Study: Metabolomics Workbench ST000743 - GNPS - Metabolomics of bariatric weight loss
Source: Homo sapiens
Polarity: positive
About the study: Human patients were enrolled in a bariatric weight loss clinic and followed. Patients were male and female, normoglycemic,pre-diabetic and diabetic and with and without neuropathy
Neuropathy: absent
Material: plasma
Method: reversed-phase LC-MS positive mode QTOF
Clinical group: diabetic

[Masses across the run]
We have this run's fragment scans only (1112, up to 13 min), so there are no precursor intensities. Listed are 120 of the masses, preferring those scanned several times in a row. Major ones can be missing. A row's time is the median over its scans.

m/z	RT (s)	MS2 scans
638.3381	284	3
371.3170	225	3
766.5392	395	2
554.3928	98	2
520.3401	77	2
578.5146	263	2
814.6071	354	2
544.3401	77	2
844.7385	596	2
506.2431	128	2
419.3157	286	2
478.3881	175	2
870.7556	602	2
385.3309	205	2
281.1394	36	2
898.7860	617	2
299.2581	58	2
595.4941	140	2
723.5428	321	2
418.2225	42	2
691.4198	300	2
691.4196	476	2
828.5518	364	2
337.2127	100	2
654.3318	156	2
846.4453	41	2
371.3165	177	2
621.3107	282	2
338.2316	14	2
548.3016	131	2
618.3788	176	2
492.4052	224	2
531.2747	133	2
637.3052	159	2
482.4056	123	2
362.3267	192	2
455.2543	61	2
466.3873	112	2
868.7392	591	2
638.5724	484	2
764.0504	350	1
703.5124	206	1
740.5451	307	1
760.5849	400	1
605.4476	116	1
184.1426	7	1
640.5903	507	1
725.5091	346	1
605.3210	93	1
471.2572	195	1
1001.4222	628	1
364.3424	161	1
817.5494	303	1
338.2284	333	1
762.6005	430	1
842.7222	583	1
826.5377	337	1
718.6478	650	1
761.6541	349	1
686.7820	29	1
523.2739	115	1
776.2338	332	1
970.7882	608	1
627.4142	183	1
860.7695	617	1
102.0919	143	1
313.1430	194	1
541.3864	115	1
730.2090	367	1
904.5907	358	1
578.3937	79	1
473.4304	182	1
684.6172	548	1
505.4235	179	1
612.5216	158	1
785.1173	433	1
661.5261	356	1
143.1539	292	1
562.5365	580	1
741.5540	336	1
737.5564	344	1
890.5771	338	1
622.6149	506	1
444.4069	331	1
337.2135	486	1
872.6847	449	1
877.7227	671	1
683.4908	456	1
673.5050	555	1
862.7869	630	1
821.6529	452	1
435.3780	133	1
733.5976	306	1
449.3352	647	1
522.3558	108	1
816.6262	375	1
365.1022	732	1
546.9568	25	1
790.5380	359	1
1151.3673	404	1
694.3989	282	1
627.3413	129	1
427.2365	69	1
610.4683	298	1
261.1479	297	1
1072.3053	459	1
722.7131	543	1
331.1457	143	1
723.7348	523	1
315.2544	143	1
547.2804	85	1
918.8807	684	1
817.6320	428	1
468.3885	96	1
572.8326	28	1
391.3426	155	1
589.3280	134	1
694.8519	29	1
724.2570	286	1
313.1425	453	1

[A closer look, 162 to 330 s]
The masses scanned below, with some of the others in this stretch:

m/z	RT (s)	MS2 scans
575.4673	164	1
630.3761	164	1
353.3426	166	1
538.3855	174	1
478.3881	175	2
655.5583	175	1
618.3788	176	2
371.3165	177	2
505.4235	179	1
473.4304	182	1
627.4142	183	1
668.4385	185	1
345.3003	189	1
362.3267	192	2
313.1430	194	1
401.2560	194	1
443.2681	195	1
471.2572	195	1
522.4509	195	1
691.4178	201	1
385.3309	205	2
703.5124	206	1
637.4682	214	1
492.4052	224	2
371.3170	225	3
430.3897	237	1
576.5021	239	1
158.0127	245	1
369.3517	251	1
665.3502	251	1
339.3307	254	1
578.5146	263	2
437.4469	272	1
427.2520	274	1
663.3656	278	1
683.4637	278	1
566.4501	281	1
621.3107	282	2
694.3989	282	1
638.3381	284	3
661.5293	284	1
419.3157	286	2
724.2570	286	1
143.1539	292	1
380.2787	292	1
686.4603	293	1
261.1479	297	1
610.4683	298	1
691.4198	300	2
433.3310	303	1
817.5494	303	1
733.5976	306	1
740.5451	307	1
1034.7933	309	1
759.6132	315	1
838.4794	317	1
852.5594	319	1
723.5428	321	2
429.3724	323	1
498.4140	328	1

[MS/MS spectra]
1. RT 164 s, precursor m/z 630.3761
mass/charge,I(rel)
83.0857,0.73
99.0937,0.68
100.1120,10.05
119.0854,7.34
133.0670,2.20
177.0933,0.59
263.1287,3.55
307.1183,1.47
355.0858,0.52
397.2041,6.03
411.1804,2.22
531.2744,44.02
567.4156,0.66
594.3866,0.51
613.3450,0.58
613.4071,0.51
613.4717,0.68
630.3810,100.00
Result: By mass alone: 119.0854 C9H11+, 100.1120 C6H14N+.

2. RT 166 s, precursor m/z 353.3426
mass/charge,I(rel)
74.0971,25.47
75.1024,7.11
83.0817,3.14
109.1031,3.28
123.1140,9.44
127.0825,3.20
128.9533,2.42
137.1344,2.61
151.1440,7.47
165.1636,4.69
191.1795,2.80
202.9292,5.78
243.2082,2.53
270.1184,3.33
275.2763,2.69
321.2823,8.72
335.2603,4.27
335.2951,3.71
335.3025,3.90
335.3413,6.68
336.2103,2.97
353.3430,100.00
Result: By mass alone: 165.1636 C12H21+, 74.0971 C4H12N+.

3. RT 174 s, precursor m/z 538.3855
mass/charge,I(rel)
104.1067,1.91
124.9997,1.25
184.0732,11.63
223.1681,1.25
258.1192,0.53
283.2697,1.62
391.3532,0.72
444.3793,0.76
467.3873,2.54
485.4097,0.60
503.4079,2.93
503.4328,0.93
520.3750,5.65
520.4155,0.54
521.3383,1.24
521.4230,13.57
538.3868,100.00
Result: lysophosphatidylcholine; LPC 19:0; C27H56NO7P; [M+H]+. The spectrum gives chain length, not branching or attachment site.
Peak formulas, by exact mass: m/z 104.1067 C5H14NO+; m/z 124.9997 C2H6O4P+; m/z 184.0732 C5H15NO4P+; m/z 223.1681 C14H23O2+; m/z 467.3873 C25H56O5P+ loss of C2HNO2; m/z 520.3750 C27H55NO6P+ loss of H2O; m/z 538.3868 C27H57NO7P+ precursor

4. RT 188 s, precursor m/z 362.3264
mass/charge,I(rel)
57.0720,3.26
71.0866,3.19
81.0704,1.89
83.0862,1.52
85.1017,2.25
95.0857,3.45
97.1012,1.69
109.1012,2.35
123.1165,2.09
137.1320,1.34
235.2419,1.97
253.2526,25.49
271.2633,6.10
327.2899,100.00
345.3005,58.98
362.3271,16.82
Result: Likely the lipid MG 17:0 (C20H40O4, [M+NH4]+). (p = 0.83).
Peak formulas, by exact mass: m/z 253.2526 C17H33O+; m/z 271.2633 C17H35O2+ loss of C3H9NO2; m/z 327.2899 C20H39O3+ loss of H2O + NH3; m/z 345.3005 C20H41O4+ loss of NH3; m/z 362.3271 C20H44NO4+ precursor

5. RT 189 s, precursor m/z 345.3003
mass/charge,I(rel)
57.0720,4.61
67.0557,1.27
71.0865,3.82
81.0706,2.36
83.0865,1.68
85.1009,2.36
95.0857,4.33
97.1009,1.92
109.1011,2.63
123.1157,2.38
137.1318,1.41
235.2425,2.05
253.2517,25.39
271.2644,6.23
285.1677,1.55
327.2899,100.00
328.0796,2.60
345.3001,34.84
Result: Comes out with scan 4, and the two masses fit one molecule, C20H40O4, as [M+NH4]+ there and [M+H]+ here. That would make the ion C20H41O4+.
Peak formulas, by exact mass: m/z 95.0857 C7H11+; m/z 253.2517 C17H33O+ loss of C3H8O3; m/z 271.2644 C17H35O2+ loss of C3H6O2; m/z 327.2899 C20H39O3+ loss of H2O; m/z 345.3001 C20H41O4+ precursor

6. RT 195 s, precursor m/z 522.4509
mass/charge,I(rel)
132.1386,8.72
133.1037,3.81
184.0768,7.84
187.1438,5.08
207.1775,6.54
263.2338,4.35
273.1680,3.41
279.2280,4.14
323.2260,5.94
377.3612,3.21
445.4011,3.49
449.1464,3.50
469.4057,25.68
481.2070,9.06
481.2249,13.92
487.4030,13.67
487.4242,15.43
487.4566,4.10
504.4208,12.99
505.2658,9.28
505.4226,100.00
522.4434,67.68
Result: Precursor loses NH3 to 505.4226. Tentative formulas, best first: C32H60NO4+, score 0.66. If C32H60NO4+: fragments: 505.4226 C32H57O4+, 469.4057 C32H53O2+.

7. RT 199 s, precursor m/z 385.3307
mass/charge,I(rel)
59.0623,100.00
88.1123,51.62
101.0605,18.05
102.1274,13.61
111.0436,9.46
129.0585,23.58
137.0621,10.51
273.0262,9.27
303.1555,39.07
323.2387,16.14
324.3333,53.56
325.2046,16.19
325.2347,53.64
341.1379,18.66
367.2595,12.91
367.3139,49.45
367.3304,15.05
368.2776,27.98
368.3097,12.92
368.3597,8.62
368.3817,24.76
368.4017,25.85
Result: By mass alone: 102.1274 C6H16N+, 101.0605 C5H9O2+, 88.1123 C5H14N+.

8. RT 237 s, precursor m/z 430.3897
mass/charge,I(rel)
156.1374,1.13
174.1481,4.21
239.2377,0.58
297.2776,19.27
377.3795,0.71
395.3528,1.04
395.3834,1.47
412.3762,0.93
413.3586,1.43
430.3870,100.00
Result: Composition C25H52NO4+; not identified further. (p = 0.97). Likely class: Fatty Acyls.
Peak formulas, by exact mass: m/z 156.1374 C9H18NO+; m/z 174.1481 C9H20NO2+; m/z 297.2776 C19H37O2+; m/z 395.3528 C25H47O3+ loss of H2O + NH3; m/z 412.3762 C25H50NO3+ loss of H2O; m/z 430.3870 C25H52NO4+ precursor

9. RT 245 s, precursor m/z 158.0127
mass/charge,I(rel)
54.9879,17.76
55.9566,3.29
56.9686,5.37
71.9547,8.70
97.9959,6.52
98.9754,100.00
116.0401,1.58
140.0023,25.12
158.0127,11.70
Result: Reads as inorganic or metal-containing ion. (p = 0.80)

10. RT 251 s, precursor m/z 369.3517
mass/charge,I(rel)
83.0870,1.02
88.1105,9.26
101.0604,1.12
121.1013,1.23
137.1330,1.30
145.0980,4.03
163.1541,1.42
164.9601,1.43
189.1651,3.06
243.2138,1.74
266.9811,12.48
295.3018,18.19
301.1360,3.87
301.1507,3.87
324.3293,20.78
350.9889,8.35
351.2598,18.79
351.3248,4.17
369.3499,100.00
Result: Precursor loses CH3NO to 324.3293. By mass alone: 163.1541 C6H19N4O+, 137.1330 C10H17+, 121.1013 C9H13+, 101.0604 C5H9O2+.

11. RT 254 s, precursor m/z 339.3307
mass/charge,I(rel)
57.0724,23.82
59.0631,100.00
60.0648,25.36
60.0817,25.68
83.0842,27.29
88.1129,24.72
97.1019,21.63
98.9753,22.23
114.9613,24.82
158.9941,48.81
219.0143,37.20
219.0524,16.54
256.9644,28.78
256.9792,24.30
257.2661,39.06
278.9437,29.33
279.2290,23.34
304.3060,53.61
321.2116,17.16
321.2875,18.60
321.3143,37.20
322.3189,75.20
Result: By mass alone: 97.1019 C7H13+, 88.1129 C5H14N+, 60.0817 C3H10N+.

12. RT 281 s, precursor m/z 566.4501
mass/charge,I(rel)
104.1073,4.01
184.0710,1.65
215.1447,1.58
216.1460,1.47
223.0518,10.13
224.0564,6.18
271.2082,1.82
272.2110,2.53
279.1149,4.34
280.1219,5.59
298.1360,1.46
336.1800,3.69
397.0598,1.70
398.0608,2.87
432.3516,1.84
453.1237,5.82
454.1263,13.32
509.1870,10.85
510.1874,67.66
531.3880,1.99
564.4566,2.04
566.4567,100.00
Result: Ion formula probably C30H65NO6P+.

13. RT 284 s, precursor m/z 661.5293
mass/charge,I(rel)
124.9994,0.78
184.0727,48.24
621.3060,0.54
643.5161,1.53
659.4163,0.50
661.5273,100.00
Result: [M+H]+ of SM 31:1;O2, C36H73N2O6P (rule-based lipid annotation). Sum composition; the individual chains are not resolved.
Peak formulas, by exact mass: m/z 184.0727 C5H15NO4P+; m/z 661.5273 C36H74N2O6P+ precursor

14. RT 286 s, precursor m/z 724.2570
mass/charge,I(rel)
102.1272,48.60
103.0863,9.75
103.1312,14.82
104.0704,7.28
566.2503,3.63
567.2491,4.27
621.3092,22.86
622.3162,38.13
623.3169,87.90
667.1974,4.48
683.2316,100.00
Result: By mass alone: 104.0704 C4H10NO2+, 103.0863 C4H11N2O+, 102.1272 C6H16N+.

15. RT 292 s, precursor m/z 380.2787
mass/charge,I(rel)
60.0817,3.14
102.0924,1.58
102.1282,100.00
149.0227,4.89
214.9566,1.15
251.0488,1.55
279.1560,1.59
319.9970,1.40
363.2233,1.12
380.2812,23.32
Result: Tentative formulas, best first: C22H38NO4+, score 0.73. If right, neutral C22H37NO4, [M+H]+. If C22H38NO4+: assigned ions: 149.0227 C8H5O3+, 102.1282 C6H16N+.

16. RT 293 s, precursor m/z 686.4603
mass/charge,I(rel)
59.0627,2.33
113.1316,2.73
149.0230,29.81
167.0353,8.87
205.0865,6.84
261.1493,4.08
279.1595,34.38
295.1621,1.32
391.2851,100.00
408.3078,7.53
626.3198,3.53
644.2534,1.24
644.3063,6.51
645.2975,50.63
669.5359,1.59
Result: Ion formula probably C40H64NO8+. Another ion of the same compound would help confirm this. (p = 0.61).
Peak formulas, by exact mass: m/z 149.0230 C8H5O3+; m/z 205.0865 C12H13O3+; m/z 261.1493 C16H21O3+; m/z 279.1595 C16H23O4+; m/z 391.2851 C24H39O4+

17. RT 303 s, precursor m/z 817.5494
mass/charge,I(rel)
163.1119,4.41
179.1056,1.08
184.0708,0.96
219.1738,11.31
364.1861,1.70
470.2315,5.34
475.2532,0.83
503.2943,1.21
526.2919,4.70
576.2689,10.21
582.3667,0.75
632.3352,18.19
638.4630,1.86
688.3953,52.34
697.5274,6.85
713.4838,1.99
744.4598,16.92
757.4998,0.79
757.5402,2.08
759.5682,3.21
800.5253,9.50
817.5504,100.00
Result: Precursor loses NH3 to 800.5253. By mass alone: 163.1119 C11H15O+.

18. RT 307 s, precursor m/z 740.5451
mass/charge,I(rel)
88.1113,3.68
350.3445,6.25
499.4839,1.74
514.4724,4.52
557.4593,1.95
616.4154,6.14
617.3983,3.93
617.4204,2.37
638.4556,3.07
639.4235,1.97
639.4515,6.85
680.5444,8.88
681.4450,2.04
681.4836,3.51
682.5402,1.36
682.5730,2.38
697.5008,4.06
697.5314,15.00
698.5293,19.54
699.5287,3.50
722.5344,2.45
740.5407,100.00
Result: Precursor loses H2O to 722.5344. By mass alone: 88.1113 C5H14N+.

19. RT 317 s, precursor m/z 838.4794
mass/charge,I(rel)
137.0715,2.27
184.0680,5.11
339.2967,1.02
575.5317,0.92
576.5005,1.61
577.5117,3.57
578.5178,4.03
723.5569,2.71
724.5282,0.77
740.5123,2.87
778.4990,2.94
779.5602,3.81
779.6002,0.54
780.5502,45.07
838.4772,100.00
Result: Ion formula probably C48H69KN3O7+. Another ion of the same compound would help confirm this.

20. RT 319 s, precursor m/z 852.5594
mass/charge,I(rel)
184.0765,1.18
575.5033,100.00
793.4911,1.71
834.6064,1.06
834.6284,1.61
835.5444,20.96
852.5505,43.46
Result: Lipid: PI 34:2 (C43H79O13P, [M+NH4]+).
Peak formulas, by exact mass: m/z 575.5033 C37H67O4+; m/z 852.5505 C43H83NO13P+ precursor

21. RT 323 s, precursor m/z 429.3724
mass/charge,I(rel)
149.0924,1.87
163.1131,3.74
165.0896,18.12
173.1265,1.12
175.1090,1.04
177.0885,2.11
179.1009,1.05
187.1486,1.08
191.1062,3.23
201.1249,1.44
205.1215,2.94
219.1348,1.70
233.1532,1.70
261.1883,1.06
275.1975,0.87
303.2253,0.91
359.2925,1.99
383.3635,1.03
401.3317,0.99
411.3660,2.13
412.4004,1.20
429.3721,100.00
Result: Composition C29H49O2+; not identified further. A better scan would help confirm this.

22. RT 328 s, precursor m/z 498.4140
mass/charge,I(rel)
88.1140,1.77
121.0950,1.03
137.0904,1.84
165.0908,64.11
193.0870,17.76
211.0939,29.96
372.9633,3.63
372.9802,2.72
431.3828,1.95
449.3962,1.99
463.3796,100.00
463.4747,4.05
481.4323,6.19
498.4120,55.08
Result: Tentative formulas, best first: C29H56NO5+, score 0.51. If C29H56NO5+: fragments: 463.3796 C29H51O4+, 165.0908 C10H13O2+.

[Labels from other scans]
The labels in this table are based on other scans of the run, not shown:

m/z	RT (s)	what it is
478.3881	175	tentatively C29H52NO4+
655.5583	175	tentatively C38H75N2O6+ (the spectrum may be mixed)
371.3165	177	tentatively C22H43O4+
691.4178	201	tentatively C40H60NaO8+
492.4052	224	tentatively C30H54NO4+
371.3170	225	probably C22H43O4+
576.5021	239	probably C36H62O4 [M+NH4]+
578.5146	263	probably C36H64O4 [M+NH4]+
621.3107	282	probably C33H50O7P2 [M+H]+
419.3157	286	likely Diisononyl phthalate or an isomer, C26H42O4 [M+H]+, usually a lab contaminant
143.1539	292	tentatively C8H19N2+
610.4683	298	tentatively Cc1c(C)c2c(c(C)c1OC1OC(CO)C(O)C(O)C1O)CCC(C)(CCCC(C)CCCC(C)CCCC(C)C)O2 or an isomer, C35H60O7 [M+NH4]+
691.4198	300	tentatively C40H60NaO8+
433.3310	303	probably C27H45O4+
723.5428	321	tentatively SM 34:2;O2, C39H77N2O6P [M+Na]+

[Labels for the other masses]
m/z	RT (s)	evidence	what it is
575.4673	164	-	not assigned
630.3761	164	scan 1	not assigned
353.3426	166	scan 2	not assigned
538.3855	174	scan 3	LPC 19:0, C27H56NO7P [M+H]+
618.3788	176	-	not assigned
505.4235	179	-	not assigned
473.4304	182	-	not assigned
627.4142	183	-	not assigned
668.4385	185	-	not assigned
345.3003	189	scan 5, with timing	probably [M+H]+ of the molecule that gives 362.3267 (likely MG 17:0)
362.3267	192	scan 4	likely MG 17:0, C20H40O4 [M+NH4]+
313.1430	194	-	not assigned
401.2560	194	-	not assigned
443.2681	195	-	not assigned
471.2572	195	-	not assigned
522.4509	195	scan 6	not assigned
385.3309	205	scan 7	not assigned
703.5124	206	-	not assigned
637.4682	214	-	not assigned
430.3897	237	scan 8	C25H52NO4+
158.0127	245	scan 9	probably an inorganic or metal-containing ion
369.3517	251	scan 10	not assigned
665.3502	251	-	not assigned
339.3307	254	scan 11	not assigned
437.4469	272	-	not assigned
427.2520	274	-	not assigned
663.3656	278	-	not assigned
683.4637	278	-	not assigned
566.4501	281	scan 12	tentatively C30H65NO6P+
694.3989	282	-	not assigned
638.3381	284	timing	probably [M+NH4]+ of the molecule that gives 621.3107 (C33H50O7P2)
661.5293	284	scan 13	SM 31:1;O2, C36H73N2O6P [M+H]+
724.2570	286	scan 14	not assigned
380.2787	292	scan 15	not assigned
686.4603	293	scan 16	tentatively C40H64NO8+
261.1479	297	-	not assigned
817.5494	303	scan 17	not assigned
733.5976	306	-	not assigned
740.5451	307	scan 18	not assigned
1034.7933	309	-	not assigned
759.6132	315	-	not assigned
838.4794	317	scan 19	tentatively C48H69KN3O7+
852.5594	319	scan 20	PI 34:2, C43H79O13P [M+NH4]+
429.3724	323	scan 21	probably C29H49O2+
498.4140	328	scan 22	not assigned

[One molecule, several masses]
- At 192 s, 2 masses probably come from one molecule, likely MG 17:0 (C20H40O4): 362.3267 [M+NH4]+ and 345.3003 [M+H]+.
- At 282 s, 2 masses probably come from one molecule, C33H50O7P2: 621.3107 [M+H]+ and 638.3381 [M+NH4]+.